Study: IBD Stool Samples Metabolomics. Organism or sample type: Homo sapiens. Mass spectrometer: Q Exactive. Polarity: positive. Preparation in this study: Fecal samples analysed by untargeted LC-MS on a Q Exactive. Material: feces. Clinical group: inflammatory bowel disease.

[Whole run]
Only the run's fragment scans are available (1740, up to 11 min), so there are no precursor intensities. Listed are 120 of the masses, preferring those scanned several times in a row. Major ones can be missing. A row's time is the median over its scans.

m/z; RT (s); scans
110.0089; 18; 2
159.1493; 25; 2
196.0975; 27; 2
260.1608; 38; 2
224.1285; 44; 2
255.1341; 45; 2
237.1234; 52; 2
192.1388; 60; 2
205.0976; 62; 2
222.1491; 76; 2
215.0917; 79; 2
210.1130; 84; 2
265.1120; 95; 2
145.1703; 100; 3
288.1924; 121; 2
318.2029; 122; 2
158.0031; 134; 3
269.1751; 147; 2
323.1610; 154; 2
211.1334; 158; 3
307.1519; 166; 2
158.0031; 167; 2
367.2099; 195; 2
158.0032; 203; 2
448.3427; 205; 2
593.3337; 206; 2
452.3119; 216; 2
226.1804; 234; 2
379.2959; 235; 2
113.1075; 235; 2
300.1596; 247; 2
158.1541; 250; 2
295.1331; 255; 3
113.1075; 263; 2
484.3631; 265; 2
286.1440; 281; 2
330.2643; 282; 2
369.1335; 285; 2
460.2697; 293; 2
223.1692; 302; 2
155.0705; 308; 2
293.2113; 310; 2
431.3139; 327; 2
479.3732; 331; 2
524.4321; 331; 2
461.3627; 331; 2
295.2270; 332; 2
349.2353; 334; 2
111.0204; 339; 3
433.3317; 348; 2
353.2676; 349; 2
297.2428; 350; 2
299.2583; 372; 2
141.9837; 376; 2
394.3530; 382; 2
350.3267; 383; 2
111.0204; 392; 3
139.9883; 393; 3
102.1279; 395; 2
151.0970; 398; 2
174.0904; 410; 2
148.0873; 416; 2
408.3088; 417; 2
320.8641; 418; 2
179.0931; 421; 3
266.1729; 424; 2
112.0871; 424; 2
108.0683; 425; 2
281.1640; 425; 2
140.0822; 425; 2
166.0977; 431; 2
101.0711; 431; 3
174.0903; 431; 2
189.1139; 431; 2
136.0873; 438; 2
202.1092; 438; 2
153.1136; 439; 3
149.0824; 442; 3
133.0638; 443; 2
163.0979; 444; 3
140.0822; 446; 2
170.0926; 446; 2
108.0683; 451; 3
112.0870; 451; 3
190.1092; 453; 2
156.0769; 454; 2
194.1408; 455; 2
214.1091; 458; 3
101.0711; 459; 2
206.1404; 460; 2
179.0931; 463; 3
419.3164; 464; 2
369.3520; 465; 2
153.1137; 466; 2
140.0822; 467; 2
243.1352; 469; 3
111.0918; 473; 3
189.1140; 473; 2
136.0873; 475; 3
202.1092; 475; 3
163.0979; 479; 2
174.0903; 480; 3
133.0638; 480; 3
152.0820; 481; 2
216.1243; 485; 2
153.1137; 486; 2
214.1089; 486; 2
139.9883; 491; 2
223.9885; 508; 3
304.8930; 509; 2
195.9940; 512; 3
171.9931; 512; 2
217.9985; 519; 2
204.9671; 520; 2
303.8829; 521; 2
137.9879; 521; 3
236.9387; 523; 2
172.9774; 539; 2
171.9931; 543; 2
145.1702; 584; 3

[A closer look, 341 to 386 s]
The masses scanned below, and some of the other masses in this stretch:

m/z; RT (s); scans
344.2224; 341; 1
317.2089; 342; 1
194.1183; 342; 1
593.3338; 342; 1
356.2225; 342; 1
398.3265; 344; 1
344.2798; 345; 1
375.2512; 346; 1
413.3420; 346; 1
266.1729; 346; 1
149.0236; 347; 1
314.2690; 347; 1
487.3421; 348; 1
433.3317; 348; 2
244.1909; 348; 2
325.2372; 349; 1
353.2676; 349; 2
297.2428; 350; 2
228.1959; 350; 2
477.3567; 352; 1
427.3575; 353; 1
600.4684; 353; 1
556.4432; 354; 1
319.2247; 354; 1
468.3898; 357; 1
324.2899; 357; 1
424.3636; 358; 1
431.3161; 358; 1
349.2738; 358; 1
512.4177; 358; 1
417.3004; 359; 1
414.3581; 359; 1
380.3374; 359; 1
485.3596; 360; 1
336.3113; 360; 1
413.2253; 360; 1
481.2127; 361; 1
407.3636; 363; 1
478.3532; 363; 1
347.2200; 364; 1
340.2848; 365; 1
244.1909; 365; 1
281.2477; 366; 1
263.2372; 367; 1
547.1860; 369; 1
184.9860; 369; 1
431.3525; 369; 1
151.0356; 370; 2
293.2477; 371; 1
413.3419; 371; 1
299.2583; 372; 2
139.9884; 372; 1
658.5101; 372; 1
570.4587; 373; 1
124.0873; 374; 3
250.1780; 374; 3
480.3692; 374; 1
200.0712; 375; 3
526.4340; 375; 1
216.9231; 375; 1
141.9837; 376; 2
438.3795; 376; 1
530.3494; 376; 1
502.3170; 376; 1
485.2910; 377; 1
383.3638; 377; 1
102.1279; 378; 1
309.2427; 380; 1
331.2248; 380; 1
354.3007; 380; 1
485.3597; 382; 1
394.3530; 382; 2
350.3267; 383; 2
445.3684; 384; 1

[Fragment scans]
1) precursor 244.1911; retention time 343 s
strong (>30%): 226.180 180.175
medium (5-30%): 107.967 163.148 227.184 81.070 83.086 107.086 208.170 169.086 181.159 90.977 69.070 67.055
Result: C13H26NO3+; most likely C13H25NO3 as [M+H]+. No structure assigned. Likely class: Fatty Acyls.
Structure candidates for C13H25NO3 [M+H]+, most likely first: 13-amino-13-oxotridecanoic acid, NC(=O)CCCCCCCCCCCC(=O)O (in silico): 21% | other: 79%
Peaks: 67.055 = C5H7+ | 69.070 = C5H9+ | 81.070 = C6H9+ | 83.086 = C6H11+ | 107.086 = C8H11+ | 163.148 = C12H19+ | 180.175 = C12H22N+ | 181.159 = C12H21O+ | 208.170 = C13H22NO+ | 226.180 = C13H24NO2+

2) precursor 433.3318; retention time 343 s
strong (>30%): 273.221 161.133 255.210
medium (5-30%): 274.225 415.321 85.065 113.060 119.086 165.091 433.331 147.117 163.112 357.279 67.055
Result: The ion is C27H45O4+.
Peaks: 67.055 = C5H7+ | 85.065 = C5H9O+ | 113.060 = C6H9O2+ | 119.086 = C9H11+ | 147.117 = C11H15+ | 161.133 = C12H17+ | 163.112 = C11H15O+ | 165.091 = C10H13O2+ | 255.210 = C19H27+ | 273.221 = C19H29O+ | 357.279 = C24H37O2+ | 415.321 = C27H43O3+ | 433.331 = C27H45O4+ (precursor)

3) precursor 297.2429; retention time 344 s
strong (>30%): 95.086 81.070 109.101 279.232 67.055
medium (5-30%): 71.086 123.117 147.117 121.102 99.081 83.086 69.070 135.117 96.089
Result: The ion is C18H33O3+.
Peaks: 67.055 = C5H7+ | 69.070 = C5H9+ | 71.086 = C5H11+ | 81.070 = C6H9+ | 83.086 = C6H11+ | 95.086 = C7H11+ | 99.081 = C6H11O+ | 109.101 = C8H13+ | 121.102 = C9H13+ | 123.117 = C9H15+ | 135.117 = C10H15+ | 147.117 = C11H15+ | 279.232 = C18H31O2+

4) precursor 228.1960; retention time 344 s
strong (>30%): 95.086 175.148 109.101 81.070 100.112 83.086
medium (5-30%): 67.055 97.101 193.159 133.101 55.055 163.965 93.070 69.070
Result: The ion is C13H26NO2+. Likely class: Fatty Acyls.
Peaks: 55.055 = C4H7+ | 67.055 = C5H7+ | 69.070 = C5H9+ | 81.070 = C6H9+ | 83.086 = C6H11+ | 93.070 = C7H9+ | 95.086 = C7H11+ | 97.101 = C7H13+ | 100.112 = C6H14N+ | 109.101 = C8H13+ | 133.101 = C10H13+ | 175.148 = C13H19+ | 193.159 = C13H21O+

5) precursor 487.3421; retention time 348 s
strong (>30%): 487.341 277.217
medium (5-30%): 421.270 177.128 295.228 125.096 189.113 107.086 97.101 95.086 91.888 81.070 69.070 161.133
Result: The ion is C30H47O5+.
Peaks: 69.070 = C5H9+ | 81.070 = C6H9+ | 95.086 = C7H11+ | 97.101 = C7H13+ | 107.086 = C8H11+ | 125.096 = C8H13O+ | 161.133 = C12H17+ | 177.128 = C12H17O+ | 189.113 = C9H17O4+ | 277.217 = C18H29O2+ | 295.228 = C18H31O3+ | 487.341 = C30H47O5+ (precursor)

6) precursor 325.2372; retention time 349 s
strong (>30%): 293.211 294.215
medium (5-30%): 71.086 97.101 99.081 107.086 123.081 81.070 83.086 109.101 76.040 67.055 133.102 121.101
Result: A weak lead: FA 18:3;O2 methyl ester, C19H32O4, [M+H]+.
Peaks: 67.055 = C5H7+ | 71.086 = C5H11+ | 81.070 = C6H9+ | 83.086 = C6H11+ | 97.101 = C7H13+ | 99.081 = C6H11O+ | 107.086 = C8H11+ | 109.101 = C8H13+ | 121.101 = C9H13+ | 123.081 = C8H11O+ | 133.102 = C10H13+ | 293.211 = C18H29O3+

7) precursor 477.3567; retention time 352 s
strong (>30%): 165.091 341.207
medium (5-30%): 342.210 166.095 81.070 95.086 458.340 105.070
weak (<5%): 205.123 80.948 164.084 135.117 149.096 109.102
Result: C29H49O5+; most likely C29H48O5 as [M+H]+. No structure assigned. Likely class: Prenol lipids.
Structure candidates for C29H48O5 [M+H]+, most likely first: Cc1c(C)c2c(c(C)c1O)CCC(C)(CCCC(C)CCCC(C)(O)CCCC(C)C(=O)O)O2 (in silico): 15% | CC1=C(C)C(=O)C(CCC(C)(O)CCCC(C)CCCC(C)CCCC(C)C(=O)O)=C(C)C1=O: 7% | other: 78%
Peaks: 81.070 = C6H9+ | 95.086 = C7H11+ | 105.070 = C8H9+ | 165.091 = C10H13O2+ | 205.123 = C13H17O2+

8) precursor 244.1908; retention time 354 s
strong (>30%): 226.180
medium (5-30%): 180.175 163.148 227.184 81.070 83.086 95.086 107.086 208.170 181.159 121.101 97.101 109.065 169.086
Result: C13H26NO3+; most likely C13H25NO3 as [M+H]+. No structure assigned. Likely class: Fatty Acyls.
Structure candidates for C13H25NO3 [M+H]+, most likely first: 13-amino-13-oxotridecanoic acid, NC(=O)CCCCCCCCCCCC(=O)O (in silico): 21% | other: 79%
Peaks: 81.070 = C6H9+ | 83.086 = C6H11+ | 95.086 = C7H11+ | 97.101 = C7H13+ | 107.086 = C8H11+ | 109.065 = C7H9O+ | 121.101 = C9H13+ | 163.148 = C12H19+ | 180.175 = C12H22N+ | 181.159 = C12H21O+ | 208.170 = C13H22NO+ | 226.180 = C13H24NO2+

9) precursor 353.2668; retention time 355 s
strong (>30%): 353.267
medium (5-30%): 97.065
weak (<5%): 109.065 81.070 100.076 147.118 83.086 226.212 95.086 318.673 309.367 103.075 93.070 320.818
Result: C19H38NaO4+; most likely C19H38O4 as [M+Na]+. No structure assigned. Likely class: Fatty Acyls. This ion alone may not settle the call.
Peaks: 81.070 = C6H9+ | 83.086 = C6H11+ | 93.070 = C7H9+ | 95.086 = C7H11+ | 97.065 = C6H9O+ | 103.075 = C5H11O2+ | 109.065 = C7H9O+ | 147.118 = C11H15+ | 353.267 = C19H38NaO4+ (precursor)

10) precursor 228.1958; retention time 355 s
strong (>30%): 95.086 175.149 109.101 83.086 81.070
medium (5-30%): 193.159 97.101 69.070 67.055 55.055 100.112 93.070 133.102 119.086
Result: The ion is C13H26NO2+. Likely class: Fatty Acyls.
Peaks: 55.055 = C4H7+ | 67.055 = C5H7+ | 69.070 = C5H9+ | 81.070 = C6H9+ | 83.086 = C6H11+ | 93.070 = C7H9+ | 95.086 = C7H11+ | 97.101 = C7H13+ | 100.112 = C6H14N+ | 109.101 = C8H13+ | 119.086 = C9H11+ | 133.102 = C10H13+ | 175.149 = C13H19+ | 193.159 = C13H21O+

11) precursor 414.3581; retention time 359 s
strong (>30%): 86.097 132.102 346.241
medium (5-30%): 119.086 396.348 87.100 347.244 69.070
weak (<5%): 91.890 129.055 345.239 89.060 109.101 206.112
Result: The ion is C24H48NO4+. Likely class: Carboxylic acids and derivatives.
Peaks: 69.070 = C5H9+ | 86.097 = C5H12N+ | 119.086 = C9H11+ | 129.055 = C6H9O3+ | 132.102 = C6H14NO2+ | 396.348 = C24H46NO3+

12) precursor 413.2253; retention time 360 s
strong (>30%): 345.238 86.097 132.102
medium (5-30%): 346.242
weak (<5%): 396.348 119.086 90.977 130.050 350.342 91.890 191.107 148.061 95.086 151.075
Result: Fragments with one fitting formula: 132.102 C6H14NO2+, 86.097 C5H12N+. Commonly read as 86.097 (leucine or isoleucine immonium), though other structures fit. No formula scored well. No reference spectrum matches.

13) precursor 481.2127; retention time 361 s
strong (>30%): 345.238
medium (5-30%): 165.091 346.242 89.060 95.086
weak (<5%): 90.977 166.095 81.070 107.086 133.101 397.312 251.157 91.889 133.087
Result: Fragments with one fitting formula: 95.086 C7H11+, 89.060 C4H9O2+. No formula scored well. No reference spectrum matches.

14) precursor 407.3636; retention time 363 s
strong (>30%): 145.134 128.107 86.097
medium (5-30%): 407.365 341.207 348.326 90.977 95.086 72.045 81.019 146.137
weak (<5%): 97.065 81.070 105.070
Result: C25H47N2O2+; most likely C25H46N2O2 as [M+H]+. No structure assigned. Likely class: Carboximidic acids and derivatives.
Peaks: 72.045 = C3H6NO+ | 81.070 = C6H9+ | 86.097 = C5H12N+ | 95.086 = C7H11+ | 97.065 = C6H9O+ | 105.070 = C8H9+ | 128.107 = C7H14NO+ | 145.134 = C7H17N2O+ | 348.326 = C23H42NO+ | 407.365 = C25H47N2O2+ (precursor)

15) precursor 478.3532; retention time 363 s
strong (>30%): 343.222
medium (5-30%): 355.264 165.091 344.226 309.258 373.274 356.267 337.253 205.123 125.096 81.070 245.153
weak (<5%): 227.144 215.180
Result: Tentative composition C28H48NO5+. A better scan would help confirm this. Some main peaks are unassigned, so the spectrum may be mixed.

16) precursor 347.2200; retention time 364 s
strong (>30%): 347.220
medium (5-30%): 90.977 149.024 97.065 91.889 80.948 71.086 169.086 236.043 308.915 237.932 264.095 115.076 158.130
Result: Fragments with one fitting formula: 169.086 C9H13O3+, 115.076 C6H11O2+, 97.065 C6H9O+, 71.086 C5H11+. No formula scored well. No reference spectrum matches.

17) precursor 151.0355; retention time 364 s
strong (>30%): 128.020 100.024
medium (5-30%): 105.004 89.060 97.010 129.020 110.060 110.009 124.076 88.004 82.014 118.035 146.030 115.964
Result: Probably not a sample metabolite as such: magnesium adduct ion, MgC5H7N2O2+.

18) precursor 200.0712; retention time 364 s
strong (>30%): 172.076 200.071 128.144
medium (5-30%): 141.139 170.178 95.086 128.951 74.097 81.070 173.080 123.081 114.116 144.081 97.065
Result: Tentative composition C12H10NO2+. This spectrum alone may not be enough to confirm it.

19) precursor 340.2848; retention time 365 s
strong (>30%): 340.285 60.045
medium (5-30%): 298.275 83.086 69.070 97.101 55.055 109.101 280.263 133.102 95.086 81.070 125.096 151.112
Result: C20H38NO3+; most likely C20H37NO3 as [M+H]+. No structure assigned.
Peaks: 55.055 = C4H7+ | 60.045 = C2H6NO+ | 69.070 = C5H9+ | 81.070 = C6H9+ | 83.086 = C6H11+ | 95.086 = C7H11+ | 97.101 = C7H13+ | 109.101 = C8H13+ | 125.096 = C8H13O+ | 133.102 = C10H13+ | 151.112 = C10H15O+ | 280.263 = C18H34NO+ | 298.275 = C18H36NO2+ | 340.285 = C20H38NO3+ (precursor)

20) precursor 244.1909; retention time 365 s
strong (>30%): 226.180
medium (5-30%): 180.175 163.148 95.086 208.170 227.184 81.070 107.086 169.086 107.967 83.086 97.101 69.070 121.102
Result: C13H26NO3+; most likely C13H25NO3 as [M+H]+. No structure assigned. Likely class: Fatty Acyls.
Structure candidates for C13H25NO3 [M+H]+, most likely first: 13-amino-13-oxotridecanoic acid, NC(=O)CCCCCCCCCCCC(=O)O (in silico): 21% | other: 79%
Peaks: 69.070 = C5H9+ | 81.070 = C6H9+ | 83.086 = C6H11+ | 95.086 = C7H11+ | 97.101 = C7H13+ | 107.086 = C8H11+ | 121.102 = C9H13+ | 163.148 = C12H19+ | 180.175 = C12H22N+ | 208.170 = C13H22NO+ | 226.180 = C13H24NO2+

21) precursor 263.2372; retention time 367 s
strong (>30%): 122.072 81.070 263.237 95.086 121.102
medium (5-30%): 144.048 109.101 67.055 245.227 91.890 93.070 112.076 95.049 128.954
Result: The ion is C18H31O+.
Peaks: 67.055 = C5H7+ | 81.070 = C6H9+ | 93.070 = C7H9+ | 95.049 = C6H7O+ | 95.086 = C7H11+ | 109.101 = C8H13+ | 121.102 = C9H13+ | 245.227 = C18H29+ | 263.237 = C18H31O+ (precursor)

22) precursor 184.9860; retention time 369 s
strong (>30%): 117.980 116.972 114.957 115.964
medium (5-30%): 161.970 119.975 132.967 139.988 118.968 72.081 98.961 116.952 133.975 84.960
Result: Reads as inorganic or metal-containing ion. A better scan would help confirm this.

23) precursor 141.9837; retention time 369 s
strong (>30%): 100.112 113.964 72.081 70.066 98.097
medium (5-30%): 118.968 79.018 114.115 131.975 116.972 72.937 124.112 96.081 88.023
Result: Fragments with one fitting formula: 79.018 C5H3O+. No formula scored well. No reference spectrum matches.

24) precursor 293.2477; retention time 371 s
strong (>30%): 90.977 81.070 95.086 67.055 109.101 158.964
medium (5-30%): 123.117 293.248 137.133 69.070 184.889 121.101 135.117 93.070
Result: The ion is C19H33O2+.
Peaks: 67.055 = C5H7+ | 69.070 = C5H9+ | 81.070 = C6H9+ | 93.070 = C7H9+ | 95.086 = C7H11+ | 109.101 = C8H13+ | 121.101 = C9H13+ | 123.117 = C9H15+ | 135.117 = C10H15+ | 137.133 = C10H17+ | 293.248 = C19H33O2+ (precursor)

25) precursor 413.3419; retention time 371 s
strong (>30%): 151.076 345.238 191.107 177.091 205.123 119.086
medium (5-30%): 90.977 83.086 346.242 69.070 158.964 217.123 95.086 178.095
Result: C28H45O2+; most likely C28H44O2 as [M+H]+. No structure assigned. Likely class: Prenol lipids.
Structure candidates for C28H44O2 [M+H]+, most likely first: CC(C)=CCCC(C)CCCC(C)=CCCC1(C)CCc2cc(O)c(C)c(C)c2O1: 14% | CC(=CCCC1(C)CCc2c(C)c(O)cc(C)c2O1)CCC=C(C)CCCC(C)C: 9% | COc1cc(C)c2c(c1)CCC(C)(CCC=C(C)CCC=C(C)CCCC(C)C)O2 (in silico): 3% | other: 74%
Peaks: 69.070 = C5H9+ | 83.086 = C6H11+ | 95.086 = C7H11+ | 119.086 = C9H11+ | 151.076 = C9H11O2+ | 177.091 = C11H13O2+ | 191.107 = C12H15O2+ | 205.123 = C13H17O2+ | 217.123 = C14H17O2+

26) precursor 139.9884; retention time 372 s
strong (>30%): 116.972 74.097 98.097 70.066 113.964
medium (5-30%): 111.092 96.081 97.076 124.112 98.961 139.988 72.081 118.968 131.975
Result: Reads as inorganic or metal-containing ion. A better scan would help confirm this.

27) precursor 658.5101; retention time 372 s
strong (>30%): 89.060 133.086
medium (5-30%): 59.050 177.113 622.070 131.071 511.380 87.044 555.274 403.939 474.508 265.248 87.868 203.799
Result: C33H72NO11+; most likely C33H68O11 as [M+NH4]+. No structure assigned. Likely class: Organooxygen compounds.
Structure candidates for C33H68O11 [M+NH4]+, most likely first: C13-Alcohol-10-ethoxylate, CCCCCCCCCCCCCOCCOCCOCCOCCOCCOCCOCCOCCOCCOCCO: 22% | CCCCCCCCCCCC(C)OCCOCCOCCOCCOCCOCCOCCOCCOCCOCCO: 20% | CC(C)CCCCCCCCCCOCCOCCOCCOCCOCCOCCOCCOCCOCCOCCO: 5% | other: 53%
Peaks: 59.050 = C3H7O+ | 87.044 = C4H7O2+ | 89.060 = C4H9O2+ | 131.071 = C6H11O3+ | 133.086 = C6H13O3+ | 177.113 = C8H17O4+

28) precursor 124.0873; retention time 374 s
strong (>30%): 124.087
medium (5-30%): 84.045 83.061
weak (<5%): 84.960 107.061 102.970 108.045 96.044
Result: Tentative composition C6H10N3+.

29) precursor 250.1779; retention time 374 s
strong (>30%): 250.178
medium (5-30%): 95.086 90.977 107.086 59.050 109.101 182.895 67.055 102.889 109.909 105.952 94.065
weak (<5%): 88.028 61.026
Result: The ion is C13H25NNaO2+. This ion alone may not settle the call.
Peaks: 59.050 = C3H7O+ | 67.055 = C5H7+ | 94.065 = C6H8N+ | 95.086 = C7H11+ | 107.086 = C8H11+ | 109.101 = C8H13+ | 250.178 = C13H25NNaO2+ (precursor)

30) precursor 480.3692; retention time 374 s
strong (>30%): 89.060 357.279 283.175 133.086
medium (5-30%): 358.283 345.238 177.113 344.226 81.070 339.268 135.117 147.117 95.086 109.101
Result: C28H50NO5+; most likely C28H46O5 as [M+NH4]+. No structure assigned.

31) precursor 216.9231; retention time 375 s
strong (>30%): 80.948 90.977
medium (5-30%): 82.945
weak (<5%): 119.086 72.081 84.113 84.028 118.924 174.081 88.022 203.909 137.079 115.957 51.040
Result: Probably not a sample metabolite as such: salt cluster ion, C2O2ClF3Na3+.

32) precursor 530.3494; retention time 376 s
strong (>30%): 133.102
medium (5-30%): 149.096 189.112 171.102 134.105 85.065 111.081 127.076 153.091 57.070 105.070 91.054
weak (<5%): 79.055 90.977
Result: C31H48NO6+; most likely C31H44O6 as [M+NH4]+. No structure assigned. Likely class: Benzene and substituted derivatives.
Peaks: 57.070 = C4H9+ | 79.055 = C6H7+ | 85.065 = C5H9O+ | 91.054 = C7H7+ | 105.070 = C8H9+ | 111.081 = C7H11O+ | 127.076 = C7H11O2+ | 133.102 = C10H13+ | 149.096 = C10H13O+ | 153.091 = C9H13O2+ | 171.102 = C9H15O3+ | 189.112 = C9H17O4+

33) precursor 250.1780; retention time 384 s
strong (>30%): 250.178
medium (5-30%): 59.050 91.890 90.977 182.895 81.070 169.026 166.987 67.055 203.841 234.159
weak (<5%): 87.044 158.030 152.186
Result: The ion is C13H25NNaO2+. This ion alone may not settle the call.

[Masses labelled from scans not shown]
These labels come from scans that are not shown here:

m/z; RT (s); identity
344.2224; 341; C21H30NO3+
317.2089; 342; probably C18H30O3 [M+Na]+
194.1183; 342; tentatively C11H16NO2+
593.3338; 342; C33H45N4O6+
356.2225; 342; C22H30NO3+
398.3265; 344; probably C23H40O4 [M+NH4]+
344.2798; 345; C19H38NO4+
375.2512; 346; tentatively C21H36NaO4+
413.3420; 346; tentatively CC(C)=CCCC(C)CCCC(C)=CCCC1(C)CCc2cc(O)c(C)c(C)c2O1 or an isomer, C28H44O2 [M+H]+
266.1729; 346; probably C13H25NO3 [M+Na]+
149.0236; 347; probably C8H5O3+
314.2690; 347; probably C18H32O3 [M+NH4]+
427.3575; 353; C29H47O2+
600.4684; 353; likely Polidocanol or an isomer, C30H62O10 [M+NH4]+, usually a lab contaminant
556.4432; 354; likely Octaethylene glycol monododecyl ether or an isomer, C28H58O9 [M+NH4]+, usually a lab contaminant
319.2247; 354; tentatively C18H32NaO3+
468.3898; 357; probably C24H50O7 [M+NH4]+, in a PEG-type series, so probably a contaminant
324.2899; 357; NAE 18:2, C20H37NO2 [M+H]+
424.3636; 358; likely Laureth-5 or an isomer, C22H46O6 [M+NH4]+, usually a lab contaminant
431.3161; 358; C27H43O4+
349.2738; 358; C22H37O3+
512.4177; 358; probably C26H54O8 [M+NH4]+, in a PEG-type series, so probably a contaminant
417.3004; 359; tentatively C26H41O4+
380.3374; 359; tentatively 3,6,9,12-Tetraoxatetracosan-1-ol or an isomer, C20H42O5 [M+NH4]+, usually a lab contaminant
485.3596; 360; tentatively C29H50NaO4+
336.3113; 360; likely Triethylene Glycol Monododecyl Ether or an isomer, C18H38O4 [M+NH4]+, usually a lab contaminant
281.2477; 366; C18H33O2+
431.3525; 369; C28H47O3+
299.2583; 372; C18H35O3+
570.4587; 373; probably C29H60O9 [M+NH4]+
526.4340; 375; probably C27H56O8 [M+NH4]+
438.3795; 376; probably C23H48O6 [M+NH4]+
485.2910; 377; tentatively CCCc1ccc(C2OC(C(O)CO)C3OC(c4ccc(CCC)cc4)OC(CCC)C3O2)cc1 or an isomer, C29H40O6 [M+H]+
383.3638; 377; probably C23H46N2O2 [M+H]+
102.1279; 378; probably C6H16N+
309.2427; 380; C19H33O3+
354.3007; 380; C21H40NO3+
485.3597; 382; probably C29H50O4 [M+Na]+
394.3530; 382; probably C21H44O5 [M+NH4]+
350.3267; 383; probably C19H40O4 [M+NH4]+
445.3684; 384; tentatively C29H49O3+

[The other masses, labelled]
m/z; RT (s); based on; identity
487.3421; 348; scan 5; C30H47O5+
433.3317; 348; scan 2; C27H45O4+
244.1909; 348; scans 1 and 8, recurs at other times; probably C13H25NO3 [M+H]+ (perhaps background, or a peak's tail)
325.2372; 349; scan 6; tentatively FA 18:3;O2 methyl ester, C19H32O4 [M+H]+
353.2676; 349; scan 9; probably C19H38O4 [M+Na]+
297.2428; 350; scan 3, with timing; probably [M+H]+ of the molecule that gives 314.2690 (C18H32O3)
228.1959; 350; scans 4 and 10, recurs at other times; C13H26NO2+ (perhaps background, or a peak's tail)
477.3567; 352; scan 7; probably C29H48O5 [M+H]+
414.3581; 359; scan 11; C24H48NO4+
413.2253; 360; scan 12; not assigned
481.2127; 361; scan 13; not assigned
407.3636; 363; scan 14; probably C25H46N2O2 [M+H]+
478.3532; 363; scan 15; tentatively C28H48NO5+ (the spectrum may be mixed)
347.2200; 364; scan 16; not assigned
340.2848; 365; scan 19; probably C20H37NO3 [M+H]+
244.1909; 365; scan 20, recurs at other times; probably C13H25NO3 [M+H]+ (perhaps background, or a peak's tail)
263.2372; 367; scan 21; C18H31O+
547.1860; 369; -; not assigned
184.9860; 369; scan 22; probably an inorganic or metal-containing ion
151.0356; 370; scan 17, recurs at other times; probably a magnesium adduct ion (perhaps background, or a peak's tail)
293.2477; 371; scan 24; C19H33O2+
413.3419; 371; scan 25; probably C28H44O2 [M+H]+
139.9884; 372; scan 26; probably an inorganic or metal-containing ion
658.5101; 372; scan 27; probably C33H68O11 [M+NH4]+
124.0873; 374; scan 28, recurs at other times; tentatively C6H10N3+ (perhaps background, or a peak's tail)
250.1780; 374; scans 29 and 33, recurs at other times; probably C13H25NNaO2+ (perhaps background, or a peak's tail)
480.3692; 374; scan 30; probably C28H46O5 [M+NH4]+
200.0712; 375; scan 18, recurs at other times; tentatively C12H10NO2+ (perhaps background, or a peak's tail)
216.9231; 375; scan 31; probably a salt cluster ion
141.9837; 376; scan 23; not assigned
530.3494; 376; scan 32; probably C31H44O6 [M+NH4]+
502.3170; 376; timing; probably [M+NH4]+ of the molecule that gives 485.2910 (C29H40O6)
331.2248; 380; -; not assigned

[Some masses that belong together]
- At 347 s, 2 masses probably come from one molecule, C18H32O3: 314.2690 [M+NH4]+ and 297.2428 [M+H]+.
- At 377 s, 2 masses probably come from one molecule, tentatively CCCc1ccc(C2OC(C(O)CO)C3OC(c4ccc(CCC)cc4)OC(CCC)C3O2)cc1 or an isomer (C29H40O6): 485.2910 [M+H]+ and 502.3170 [M+NH4]+.